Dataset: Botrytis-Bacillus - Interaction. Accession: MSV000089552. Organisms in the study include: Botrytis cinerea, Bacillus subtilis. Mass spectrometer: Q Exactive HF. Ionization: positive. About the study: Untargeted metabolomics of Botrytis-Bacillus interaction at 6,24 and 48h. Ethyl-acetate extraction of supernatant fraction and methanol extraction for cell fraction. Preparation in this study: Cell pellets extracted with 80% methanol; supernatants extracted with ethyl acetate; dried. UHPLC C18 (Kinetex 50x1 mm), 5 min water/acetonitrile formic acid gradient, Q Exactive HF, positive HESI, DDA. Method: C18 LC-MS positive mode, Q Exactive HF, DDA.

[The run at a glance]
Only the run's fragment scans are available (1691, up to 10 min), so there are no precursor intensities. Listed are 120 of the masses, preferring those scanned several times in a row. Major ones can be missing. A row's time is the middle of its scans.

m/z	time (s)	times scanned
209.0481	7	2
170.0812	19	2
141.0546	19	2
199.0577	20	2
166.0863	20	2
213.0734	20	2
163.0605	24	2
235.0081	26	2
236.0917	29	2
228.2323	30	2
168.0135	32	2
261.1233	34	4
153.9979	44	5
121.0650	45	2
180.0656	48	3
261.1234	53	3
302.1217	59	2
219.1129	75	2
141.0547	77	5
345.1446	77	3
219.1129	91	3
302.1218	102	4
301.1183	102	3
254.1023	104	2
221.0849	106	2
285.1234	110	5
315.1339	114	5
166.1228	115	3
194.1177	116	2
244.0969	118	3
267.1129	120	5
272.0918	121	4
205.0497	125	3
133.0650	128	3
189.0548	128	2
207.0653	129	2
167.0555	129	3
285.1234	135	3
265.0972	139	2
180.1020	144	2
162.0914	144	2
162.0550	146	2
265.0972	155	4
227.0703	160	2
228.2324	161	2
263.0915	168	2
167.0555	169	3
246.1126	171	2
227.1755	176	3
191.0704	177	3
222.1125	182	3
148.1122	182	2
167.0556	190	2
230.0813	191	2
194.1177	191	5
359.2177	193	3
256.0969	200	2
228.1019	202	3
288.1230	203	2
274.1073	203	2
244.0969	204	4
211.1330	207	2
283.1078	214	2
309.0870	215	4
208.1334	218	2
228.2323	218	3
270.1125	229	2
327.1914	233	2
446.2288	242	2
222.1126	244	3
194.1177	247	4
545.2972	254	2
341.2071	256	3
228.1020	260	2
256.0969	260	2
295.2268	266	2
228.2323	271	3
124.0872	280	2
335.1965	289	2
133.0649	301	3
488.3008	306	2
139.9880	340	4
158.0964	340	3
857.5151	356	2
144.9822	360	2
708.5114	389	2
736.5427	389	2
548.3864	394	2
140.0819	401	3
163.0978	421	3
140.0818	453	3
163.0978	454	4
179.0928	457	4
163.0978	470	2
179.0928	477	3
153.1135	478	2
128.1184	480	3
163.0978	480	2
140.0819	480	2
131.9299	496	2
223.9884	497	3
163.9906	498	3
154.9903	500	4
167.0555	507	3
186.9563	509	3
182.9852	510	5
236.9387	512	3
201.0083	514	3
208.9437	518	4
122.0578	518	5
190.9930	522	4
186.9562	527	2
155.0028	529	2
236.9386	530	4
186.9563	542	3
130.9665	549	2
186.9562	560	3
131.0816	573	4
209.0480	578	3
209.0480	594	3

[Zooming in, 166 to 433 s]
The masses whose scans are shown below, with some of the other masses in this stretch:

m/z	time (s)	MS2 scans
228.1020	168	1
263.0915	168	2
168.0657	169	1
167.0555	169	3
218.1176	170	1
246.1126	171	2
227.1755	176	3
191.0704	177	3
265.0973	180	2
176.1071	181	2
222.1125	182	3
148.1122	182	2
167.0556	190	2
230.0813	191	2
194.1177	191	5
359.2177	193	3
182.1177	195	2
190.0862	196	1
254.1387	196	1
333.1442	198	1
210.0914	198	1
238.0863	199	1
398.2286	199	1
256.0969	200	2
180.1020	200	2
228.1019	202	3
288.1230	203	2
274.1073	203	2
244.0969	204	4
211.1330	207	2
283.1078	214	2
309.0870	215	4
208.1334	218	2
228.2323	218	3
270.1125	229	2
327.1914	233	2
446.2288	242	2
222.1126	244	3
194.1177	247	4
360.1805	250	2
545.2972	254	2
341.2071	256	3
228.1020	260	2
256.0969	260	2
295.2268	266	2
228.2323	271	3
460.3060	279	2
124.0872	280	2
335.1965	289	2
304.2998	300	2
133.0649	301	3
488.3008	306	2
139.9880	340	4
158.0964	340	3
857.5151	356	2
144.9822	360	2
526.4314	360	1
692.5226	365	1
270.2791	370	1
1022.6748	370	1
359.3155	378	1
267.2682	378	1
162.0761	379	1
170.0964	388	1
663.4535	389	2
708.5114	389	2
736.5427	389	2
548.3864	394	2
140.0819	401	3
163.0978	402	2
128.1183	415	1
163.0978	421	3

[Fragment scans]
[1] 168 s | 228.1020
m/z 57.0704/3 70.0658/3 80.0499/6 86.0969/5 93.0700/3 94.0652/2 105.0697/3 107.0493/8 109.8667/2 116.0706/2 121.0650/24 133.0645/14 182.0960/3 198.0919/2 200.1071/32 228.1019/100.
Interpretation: Ion formula C14H14NO2+; adduct and structure open.
Annotated peaks: m/z 57.0704 C4H9+; m/z 70.0658 C4H8N+; m/z 80.0499 C5H6N+; m/z 93.0700 C7H9+; m/z 94.0652 C6H8N+; m/z 105.0697 C8H9+; m/z 107.0493 C7H7O+; m/z 121.0650 C8H9O+; m/z 133.0645 C9H9O+; m/z 182.0960 C13H12N+; m/z 198.0919 C13H12NO+; m/z 200.1071 C13H14NO+; m/z 228.1019 precursor
Structure candidates for C14H15NO3 [M+H-H2O]+, most likely first: O=Cc1ccc(CO)n1CCc1ccc(O)cc1: 0.19; Ilanepyrrolal, O=Cc1ccc(COCCc2ccc(O)cc2)[nH]1: 0.03; other: 0.78

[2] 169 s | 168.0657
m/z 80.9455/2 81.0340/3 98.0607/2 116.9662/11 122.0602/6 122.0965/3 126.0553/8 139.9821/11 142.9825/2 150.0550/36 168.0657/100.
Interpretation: Likely formula C8H9NO3 ([M+H]+, ion C8H10NO3+).
Annotated peaks: m/z 81.0340 C5H5O+; m/z 98.0607 C5H8NO+; m/z 122.0602 C7H8NO+; m/z 126.0553 C6H8NO2+; m/z 150.0550 C8H8NO2+; m/z 168.0657 precursor
Structure candidates for C8H9NO3 [M+H]+, most likely first: Pyridoxal, Cc1ncc(CO)c(C=O)c1O: 0.18; other: 0.82

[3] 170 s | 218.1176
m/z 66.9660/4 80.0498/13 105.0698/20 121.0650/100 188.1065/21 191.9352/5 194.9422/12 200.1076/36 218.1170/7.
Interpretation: Likely formula C13H15NO2 ([M+H]+, ion C13H16NO2+).
Annotated peaks: m/z 80.0498 C5H6N+; m/z 105.0698 C8H9+; m/z 121.0650 C8H9O+; m/z 188.1065 C12H14NO+; m/z 200.1076 C13H14NO+; m/z 218.1170 precursor
Structure candidates for C13H15NO2 [M+H]+, most likely first: OCc1cccn1CCc1ccc(O)cc1 (in silico): 0.14; [4-[[3-(hydroxymethyl)pyrrol-1-yl]methyl]phenyl]methanol, OCc1ccc(Cn2ccc(CO)c2)cc1: 0.05; other: 0.81

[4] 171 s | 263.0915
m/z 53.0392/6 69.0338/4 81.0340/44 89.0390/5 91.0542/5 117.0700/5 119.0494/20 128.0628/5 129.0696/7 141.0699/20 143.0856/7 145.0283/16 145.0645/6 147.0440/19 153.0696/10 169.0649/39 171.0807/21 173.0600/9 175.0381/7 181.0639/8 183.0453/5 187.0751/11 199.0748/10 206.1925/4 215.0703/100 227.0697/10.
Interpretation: Likely formula C14H14O5 ([M+H]+, ion C14H15O5+).
Annotated peaks: m/z 53.0392 C4H5+; m/z 81.0340 C5H5O+; m/z 89.0390 C7H5+; m/z 91.0542 C7H7+; m/z 117.0700 C9H9+; m/z 119.0494 C8H7O+; m/z 129.0696 C10H9+; m/z 141.0699 C11H9+; m/z 143.0856 C11H11+; m/z 145.0283 C9H5O2+; m/z 145.0645 C10H9O+; m/z 147.0440 C9H7O2+; m/z 153.0696 C12H9+; m/z 169.0649 C12H9O+; m/z 171.0807 C12H11O+; m/z 173.0600 C11H9O2+; m/z 183.0453 C12H7O2+; m/z 187.0751 C12H11O2+; m/z 215.0703 C13H11O3+

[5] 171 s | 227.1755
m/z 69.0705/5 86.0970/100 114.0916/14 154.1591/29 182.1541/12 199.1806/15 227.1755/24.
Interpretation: Ion formula C12H23N2O2+; adduct and structure open.
Annotated peaks: m/z 69.0705 C5H9+; m/z 86.0970 C5H12N+; m/z 114.0916 C6H12NO+; m/z 154.1591 C10H20N+; m/z 182.1541 C11H20NO+; m/z 199.1806 C11H23N2O+; m/z 227.1755 precursor

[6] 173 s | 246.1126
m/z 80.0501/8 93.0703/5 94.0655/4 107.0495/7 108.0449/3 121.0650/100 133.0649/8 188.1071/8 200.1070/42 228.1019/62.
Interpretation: Ion formula C14H16NO3+; adduct and structure open.
Annotated peaks: m/z 80.0501 C5H6N+; m/z 93.0703 C7H9+; m/z 107.0495 C7H7O+; m/z 121.0650 C8H9O+; m/z 133.0649 C9H9O+; m/z 188.1071 C12H14NO+; m/z 200.1070 C13H14NO+; m/z 228.1019 C14H14NO2+

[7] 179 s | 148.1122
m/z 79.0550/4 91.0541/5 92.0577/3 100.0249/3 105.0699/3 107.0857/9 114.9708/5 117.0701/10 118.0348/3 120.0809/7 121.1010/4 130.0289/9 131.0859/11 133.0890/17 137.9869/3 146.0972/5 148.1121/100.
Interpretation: Ion formula C10H14N+; adduct and structure open.
Annotated peaks: m/z 79.0550 C6H7+; m/z 91.0541 C7H7+; m/z 105.0699 C8H9+; m/z 107.0857 C8H11+; m/z 117.0701 C9H9+; m/z 120.0809 C8H10N+; m/z 121.1010 C9H13+; m/z 131.0859 C10H11+; m/z 133.0890 C9H11N+•; m/z 148.1121 precursor

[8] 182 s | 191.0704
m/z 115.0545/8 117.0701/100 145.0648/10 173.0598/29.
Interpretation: Ion formula C11H11O3+; adduct and structure open.
Annotated peaks: m/z 115.0545 C9H7+; m/z 117.0701 C9H9+; m/z 145.0648 C10H9O+; m/z 173.0598 C11H9O2+

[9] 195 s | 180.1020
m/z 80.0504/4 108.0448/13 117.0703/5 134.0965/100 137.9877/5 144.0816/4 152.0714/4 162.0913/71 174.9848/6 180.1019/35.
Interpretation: Likely formula C10H13NO2 ([M+H]+, ion C10H14NO2+).
Annotated peaks: m/z 80.0504 C5H6N+; m/z 108.0448 C6H6NO+; m/z 117.0703 C9H9+; m/z 134.0965 C9H12N+; m/z 144.0816 C10H10N+; m/z 152.0714 C8H10NO2+; m/z 162.0913 C10H12NO+; m/z 180.1019 precursor

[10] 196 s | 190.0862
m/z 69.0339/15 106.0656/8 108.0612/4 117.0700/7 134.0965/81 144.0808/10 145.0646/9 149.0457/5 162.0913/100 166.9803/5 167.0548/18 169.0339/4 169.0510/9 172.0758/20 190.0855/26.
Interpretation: Ion formula C11H12NO2+; adduct and structure open.
Annotated peaks: m/z 69.0339 C4H5O+; m/z 106.0656 C7H8N+; m/z 117.0700 C9H9+; m/z 134.0965 C9H12N+; m/z 144.0808 C10H10N+; m/z 145.0646 C10H9O+; m/z 162.0913 C10H12NO+; m/z 172.0758 C11H10NO+; m/z 190.0855 precursor
Structure candidates for C11H11NO2 [M+H]+, most likely first: N-(4-formylphenyl)-2-methylprop-2-enamide, C=C(C)C(=O)Nc1ccc(C=O)cc1: 0.18; other: 0.82

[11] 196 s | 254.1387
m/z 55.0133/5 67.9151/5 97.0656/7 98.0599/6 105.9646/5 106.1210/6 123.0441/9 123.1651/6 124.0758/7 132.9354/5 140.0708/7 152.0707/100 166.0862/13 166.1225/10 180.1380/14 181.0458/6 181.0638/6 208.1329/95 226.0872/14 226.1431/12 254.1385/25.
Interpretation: Ion formula C13H20NO4+; adduct and structure open.
Annotated peaks: m/z 97.0656 C6H9O+; m/z 98.0599 C5H8NO+; m/z 123.0441 C7H7O2+; m/z 124.0758 C7H10NO+; m/z 140.0708 C7H10NO2+; m/z 152.0707 C8H10NO2+; m/z 166.0862 C9H12NO2+; m/z 166.1225 C10H16NO+; m/z 180.1380 C11H18NO+; m/z 208.1329 C12H18NO2+; m/z 254.1385 precursor
Structure candidates for C13H19NO4 [M+H]+, most likely first: CC(C)CC(C(=O)O)N1C(=O)C=C(C(C)C)C1=O: 0.19; CC(C)CC(C(=O)O)N1C(=O)C2C(C1=O)C2(C)C: 0.06; other: 0.75

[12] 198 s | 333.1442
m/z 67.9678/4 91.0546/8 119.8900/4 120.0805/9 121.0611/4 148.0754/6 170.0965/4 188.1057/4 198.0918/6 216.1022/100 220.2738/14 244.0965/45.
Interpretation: Ion formula C17H21N2O5+; adduct and structure open.
Annotated peaks: m/z 91.0546 C7H7+; m/z 120.0805 C8H10N+; m/z 121.0611 C3H9N2O3+; m/z 148.0754 C9H10NO+; m/z 170.0965 C12H12N+; m/z 198.0918 C13H12NO+; m/z 216.1022 C13H14NO2+; m/z 244.0965 C14H14NO3+

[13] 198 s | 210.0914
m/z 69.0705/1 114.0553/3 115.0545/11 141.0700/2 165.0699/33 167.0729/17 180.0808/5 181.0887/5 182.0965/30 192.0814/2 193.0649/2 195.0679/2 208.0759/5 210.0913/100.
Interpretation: Ion formula C14H12NO+; adduct and structure open.
Annotated peaks: m/z 115.0545 C9H7+; m/z 141.0700 C11H9+; m/z 165.0699 C13H9+; m/z 167.0729 C12H9N+•; m/z 180.0808 C13H10N+; m/z 181.0887 C13H11N+•; m/z 182.0965 C13H12N+; m/z 192.0814 C14H10N+; m/z 193.0649 C14H9O+; m/z 210.0913 precursor

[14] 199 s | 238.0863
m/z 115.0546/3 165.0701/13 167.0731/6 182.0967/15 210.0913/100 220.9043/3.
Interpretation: Ion formula C15H12NO2+; adduct and structure open.
Annotated peaks: m/z 165.0701 C13H9+; m/z 182.0967 C13H12N+; m/z 210.0913 C14H12NO+

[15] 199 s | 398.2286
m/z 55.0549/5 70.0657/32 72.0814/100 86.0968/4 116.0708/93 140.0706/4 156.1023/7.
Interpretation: Likely formula C19H31N3O6 ([M+H]+, ion C19H32N3O6+).
Annotated peaks: m/z 55.0549 C4H7+; m/z 70.0657 C4H8N+; m/z 72.0814 C4H10N+; m/z 86.0968 C5H12N+; m/z 116.0708 C5H10NO2+; m/z 140.0706 C7H10NO2+; m/z 156.1023 C8H14NO2+

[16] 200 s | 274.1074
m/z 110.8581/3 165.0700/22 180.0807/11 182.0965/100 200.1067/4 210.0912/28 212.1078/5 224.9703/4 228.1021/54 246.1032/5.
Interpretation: Likely formula C15H15NO4 ([M+H]+, ion C15H16NO4+).
Annotated peaks: m/z 165.0700 C13H9+; m/z 180.0807 C13H10N+; m/z 182.0965 C13H12N+; m/z 200.1067 C13H14NO+; m/z 210.0912 C14H12NO+; m/z 212.1078 C14H14NO+; m/z 228.1021 C14H14NO2+

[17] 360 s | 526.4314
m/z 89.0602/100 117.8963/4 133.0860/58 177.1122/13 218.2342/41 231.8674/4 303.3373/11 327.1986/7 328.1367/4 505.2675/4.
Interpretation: Likely formula C27H56O8 ([M+NH4]+, ion C27H60NO8+).
Structure candidates for C27H56O8 [M+NH4]+, most likely first: CCCCCCCCCCCCCOCCOCCOCCOCCOCCOCCOCCO: 0.19; CCCCCCCCCCCC(C)OCCOCCOCCOCCOCCOCCOCCO (in silico): 0.10; other: 0.71

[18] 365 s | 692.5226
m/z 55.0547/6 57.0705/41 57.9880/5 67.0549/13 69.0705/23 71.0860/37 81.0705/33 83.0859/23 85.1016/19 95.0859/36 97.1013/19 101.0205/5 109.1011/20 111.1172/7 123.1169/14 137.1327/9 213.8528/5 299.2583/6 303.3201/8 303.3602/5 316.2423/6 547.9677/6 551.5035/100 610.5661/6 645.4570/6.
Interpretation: phosphatidylethanolamine; PE 32:0; C37H74NO8P; [M+H]+.
Annotated peaks: m/z 55.0547 C4H7+; m/z 57.0705 C4H9+; m/z 67.0549 C5H7+; m/z 69.0705 C5H9+; m/z 71.0860 C5H11+; m/z 81.0705 C6H9+; m/z 83.0859 C6H11+; m/z 85.1016 C6H13+; m/z 95.0859 C7H11+; m/z 97.1013 C7H13+; m/z 109.1011 C8H13+; m/z 111.1172 C8H15+; m/z 123.1169 C9H15+; m/z 137.1327 C10H17+; m/z 299.2583 C18H35O3+; m/z 551.5035 C35H67O4+

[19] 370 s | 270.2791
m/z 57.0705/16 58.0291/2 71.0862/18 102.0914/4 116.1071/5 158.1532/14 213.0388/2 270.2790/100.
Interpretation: Likely formula C17H35NO ([M+H]+, ion C17H36NO+).
Annotated peaks: m/z 57.0705 C4H9+; m/z 58.0291 C2H4NO+; m/z 71.0862 C5H11+; m/z 102.0914 C5H12NO+; m/z 116.1071 C6H14NO+; m/z 270.2790 precursor
Structure candidates for C17H35NO [M+H]+, most likely first: N,N-bis(2-ethylhexyl)formamide, CCCCC(CC)CN(C=O)CC(CC)CCCC: 0.28; N,N-dioctylformamide, CCCCCCCCN(C=O)CCCCCCCC: 0.06; N-octylnonanamide, CCCCCCCCNC(=O)CCCCCCCC: 0.04; other: 0.62

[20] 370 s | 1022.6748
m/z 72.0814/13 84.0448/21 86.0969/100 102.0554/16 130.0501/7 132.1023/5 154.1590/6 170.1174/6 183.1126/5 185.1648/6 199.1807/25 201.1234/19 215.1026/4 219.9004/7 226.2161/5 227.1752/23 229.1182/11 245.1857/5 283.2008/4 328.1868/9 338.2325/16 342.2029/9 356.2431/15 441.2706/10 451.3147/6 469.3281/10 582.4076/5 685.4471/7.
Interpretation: [M+H]+ of Surfactin B (C52H91N7O13); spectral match. CC(C)CCCCCCCCC1CC(=O)NC(CCC(=O)O)C(=O)NC(CC(C)C)C(=O)NC(CC(C)C)C(=O)NC(C(C)C)C(=O)NC(CC(=O)O)C(=O)NC(CC(C)C)C(=O)NC(CC(C)C)C(=O)O1 Chain isomers are possible.
Annotated peaks: m/z 84.0448 C4H6NO+; m/z 86.0969 C5H12N+; m/z 102.0554 C4H8NO2+; m/z 130.0501 C5H8NO3+; m/z 132.1023 C6H14NO2+; m/z 154.1590 C10H20N+; m/z 170.1174 C9H16NO2+; m/z 183.1126 C9H15N2O2+; m/z 185.1648 C10H21N2O+; m/z 199.1807 C11H23N2O+; m/z 201.1234 C9H17N2O3+; m/z 215.1026 C9H15N2O4+; m/z 227.1752 C12H23N2O2+; m/z 229.1182 C10H17N2O4+; m/z 245.1857 C12H25N2O3+; m/z 328.1868 C15H26N3O5+; m/z 342.2029 C16H28N3O5+; m/z 451.3147 C20H43N4O7+; m/z 469.3281 C25H45N2O6+; m/z 582.4076 C26H56N5O9+

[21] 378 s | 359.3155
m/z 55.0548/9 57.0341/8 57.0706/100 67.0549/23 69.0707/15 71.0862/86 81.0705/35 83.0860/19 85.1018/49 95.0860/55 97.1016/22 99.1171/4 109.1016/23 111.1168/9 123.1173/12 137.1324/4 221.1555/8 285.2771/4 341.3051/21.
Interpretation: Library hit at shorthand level: MG 18:0 | C21H42O4 | [M+H]+. The spectrum gives chain length, not branching or attachment site.
Annotated peaks: m/z 55.0548 C4H7+; m/z 57.0341 C3H5O+; m/z 57.0706 C4H9+; m/z 67.0549 C5H7+; m/z 69.0707 C5H9+; m/z 71.0862 C5H11+; m/z 81.0705 C6H9+; m/z 83.0860 C6H11+; m/z 85.1018 C6H13+; m/z 95.0860 C7H11+; m/z 97.1016 C7H13+; m/z 99.1171 C7H15+; m/z 109.1016 C8H13+; m/z 111.1168 C8H15+; m/z 123.1173 C9H15+; m/z 137.1324 C10H17+; m/z 341.3051 C21H41O3+

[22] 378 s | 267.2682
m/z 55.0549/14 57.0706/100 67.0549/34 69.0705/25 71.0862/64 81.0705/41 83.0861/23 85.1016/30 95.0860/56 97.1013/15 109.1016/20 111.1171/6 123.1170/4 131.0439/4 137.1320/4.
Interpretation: Ion formula C18H35O+; adduct and structure open.
Annotated peaks: m/z 55.0549 C4H7+; m/z 57.0706 C4H9+; m/z 67.0549 C5H7+; m/z 69.0705 C5H9+; m/z 71.0862 C5H11+; m/z 81.0705 C6H9+; m/z 83.0861 C6H11+; m/z 85.1016 C6H13+; m/z 95.0860 C7H11+; m/z 97.1013 C7H13+; m/z 109.1016 C8H13+; m/z 111.1171 C8H15+; m/z 123.1170 C9H15+

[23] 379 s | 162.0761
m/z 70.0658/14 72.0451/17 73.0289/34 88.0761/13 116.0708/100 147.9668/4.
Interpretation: Likely formula C6H11NO4 ([M+H]+, ion C6H12NO4+). Likely class: Carboxylic acids and derivatives.
Annotated peaks: m/z 70.0658 C4H8N+; m/z 72.0451 C3H6NO+; m/z 73.0289 C3H5O2+; m/z 88.0761 C4H10NO+; m/z 116.0708 C5H10NO2+

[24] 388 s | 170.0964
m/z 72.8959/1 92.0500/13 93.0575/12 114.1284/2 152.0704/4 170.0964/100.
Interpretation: Ion formula C12H12N+; adduct and structure open. Likely class: Benzene and substituted derivatives.
Annotated peaks: m/z 92.0500 C6H6N+; m/z 93.0575 C6H7N+•; m/z 170.0964 precursor

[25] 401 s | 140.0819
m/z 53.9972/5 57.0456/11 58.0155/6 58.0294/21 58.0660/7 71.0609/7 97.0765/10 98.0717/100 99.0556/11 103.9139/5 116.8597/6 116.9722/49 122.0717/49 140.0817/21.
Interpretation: Likely formula C6H9N3O ([M+H]+, ion C6H10N3O+).
Annotated peaks: m/z 53.9972 C2NO+; m/z 57.0456 C2H5N2+; m/z 58.0294 C2H4NO+; m/z 58.0660 C3H8N+; m/z 71.0609 C3H7N2+; m/z 97.0765 C5H9N2+; m/z 98.0717 C4H8N3+; m/z 99.0556 C4H7N2O+; m/z 122.0717 C6H8N3+; m/z 140.0817 precursor

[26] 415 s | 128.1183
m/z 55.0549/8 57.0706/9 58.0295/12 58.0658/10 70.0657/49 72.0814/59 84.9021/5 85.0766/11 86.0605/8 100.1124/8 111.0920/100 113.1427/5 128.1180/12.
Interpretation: Likely formula C6H13N3 ([M+H]+, ion C6H14N3+).
Annotated peaks: m/z 55.0549 C4H7+; m/z 57.0706 C4H9+; m/z 58.0658 C3H8N+; m/z 70.0657 C4H8N+; m/z 72.0814 C4H10N+; m/z 85.0766 C4H9N2+; m/z 111.0920 C6H11N2+; m/z 128.1180 precursor

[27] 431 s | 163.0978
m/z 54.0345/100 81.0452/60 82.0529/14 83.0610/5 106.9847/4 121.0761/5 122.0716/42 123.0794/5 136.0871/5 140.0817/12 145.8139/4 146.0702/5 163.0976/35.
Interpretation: Ion formula C8H11N4+; adduct and structure open.
Annotated peaks: m/z 54.0345 C3H4N+; m/z 81.0452 C4H5N2+; m/z 83.0610 C4H7N2+; m/z 121.0761 C7H9N2+; m/z 122.0716 C6H8N3+; m/z 136.0871 C7H10N3+; m/z 163.0976 precursor

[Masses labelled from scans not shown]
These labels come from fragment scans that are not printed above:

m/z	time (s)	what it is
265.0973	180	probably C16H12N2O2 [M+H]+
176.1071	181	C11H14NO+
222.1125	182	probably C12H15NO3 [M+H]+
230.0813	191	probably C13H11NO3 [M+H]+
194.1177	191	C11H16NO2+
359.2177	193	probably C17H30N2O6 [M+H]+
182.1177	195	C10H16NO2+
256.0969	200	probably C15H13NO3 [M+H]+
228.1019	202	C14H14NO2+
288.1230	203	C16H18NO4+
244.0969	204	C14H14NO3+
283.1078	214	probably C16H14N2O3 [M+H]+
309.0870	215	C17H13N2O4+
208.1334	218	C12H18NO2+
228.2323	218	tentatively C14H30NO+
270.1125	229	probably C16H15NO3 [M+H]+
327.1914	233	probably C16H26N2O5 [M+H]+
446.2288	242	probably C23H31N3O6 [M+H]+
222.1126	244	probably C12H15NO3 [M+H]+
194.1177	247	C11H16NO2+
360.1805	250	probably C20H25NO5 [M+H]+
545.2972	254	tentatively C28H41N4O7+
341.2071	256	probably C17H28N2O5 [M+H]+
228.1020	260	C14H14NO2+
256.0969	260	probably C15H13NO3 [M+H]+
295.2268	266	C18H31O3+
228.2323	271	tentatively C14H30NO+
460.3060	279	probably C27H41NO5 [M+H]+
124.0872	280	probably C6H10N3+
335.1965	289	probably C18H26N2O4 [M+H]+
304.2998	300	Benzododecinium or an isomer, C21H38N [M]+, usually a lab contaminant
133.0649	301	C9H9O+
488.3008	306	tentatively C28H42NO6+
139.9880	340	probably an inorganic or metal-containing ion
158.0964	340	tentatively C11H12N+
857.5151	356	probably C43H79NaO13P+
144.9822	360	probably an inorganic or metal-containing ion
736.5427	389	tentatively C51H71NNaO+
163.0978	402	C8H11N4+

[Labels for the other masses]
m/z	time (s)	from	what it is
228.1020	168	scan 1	C14H14NO2+
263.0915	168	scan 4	probably C14H14O5 [M+H]+
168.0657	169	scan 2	probably C8H9NO3 [M+H]+
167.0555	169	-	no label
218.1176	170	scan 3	probably C13H15NO2 [M+H]+
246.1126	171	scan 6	C14H16NO3+
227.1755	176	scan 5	C12H23N2O2+
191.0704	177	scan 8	C11H11O3+
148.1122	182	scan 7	C10H14N+
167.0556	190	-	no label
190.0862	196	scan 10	C11H12NO2+
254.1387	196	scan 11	C13H20NO4+
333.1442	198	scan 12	C17H21N2O5+
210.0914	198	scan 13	C14H12NO+
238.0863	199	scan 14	C15H12NO2+
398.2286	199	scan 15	probably C19H31N3O6 [M+H]+
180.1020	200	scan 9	probably C10H13NO2 [M+H]+
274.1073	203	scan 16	probably C15H15NO4 [M+H]+
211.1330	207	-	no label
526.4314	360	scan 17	probably C27H56O8 [M+NH4]+
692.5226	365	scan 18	PE 32:0, C37H74NO8P [M+H]+
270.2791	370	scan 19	probably C17H35NO [M+H]+
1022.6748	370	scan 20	putatively Surfactin B or an isomer, C52H91N7O13 [M+H]+
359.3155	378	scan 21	putatively MG 18:0, C21H42O4 [M+H]+
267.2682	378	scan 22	C18H35O+
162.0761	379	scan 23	probably C6H11NO4 [M+H]+
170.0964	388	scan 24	C12H12N+
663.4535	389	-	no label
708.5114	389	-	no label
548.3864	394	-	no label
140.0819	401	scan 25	probably C6H9N3O [M+H]+
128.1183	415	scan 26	probably C6H13N3 [M+H]+
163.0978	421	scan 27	C8H11N4+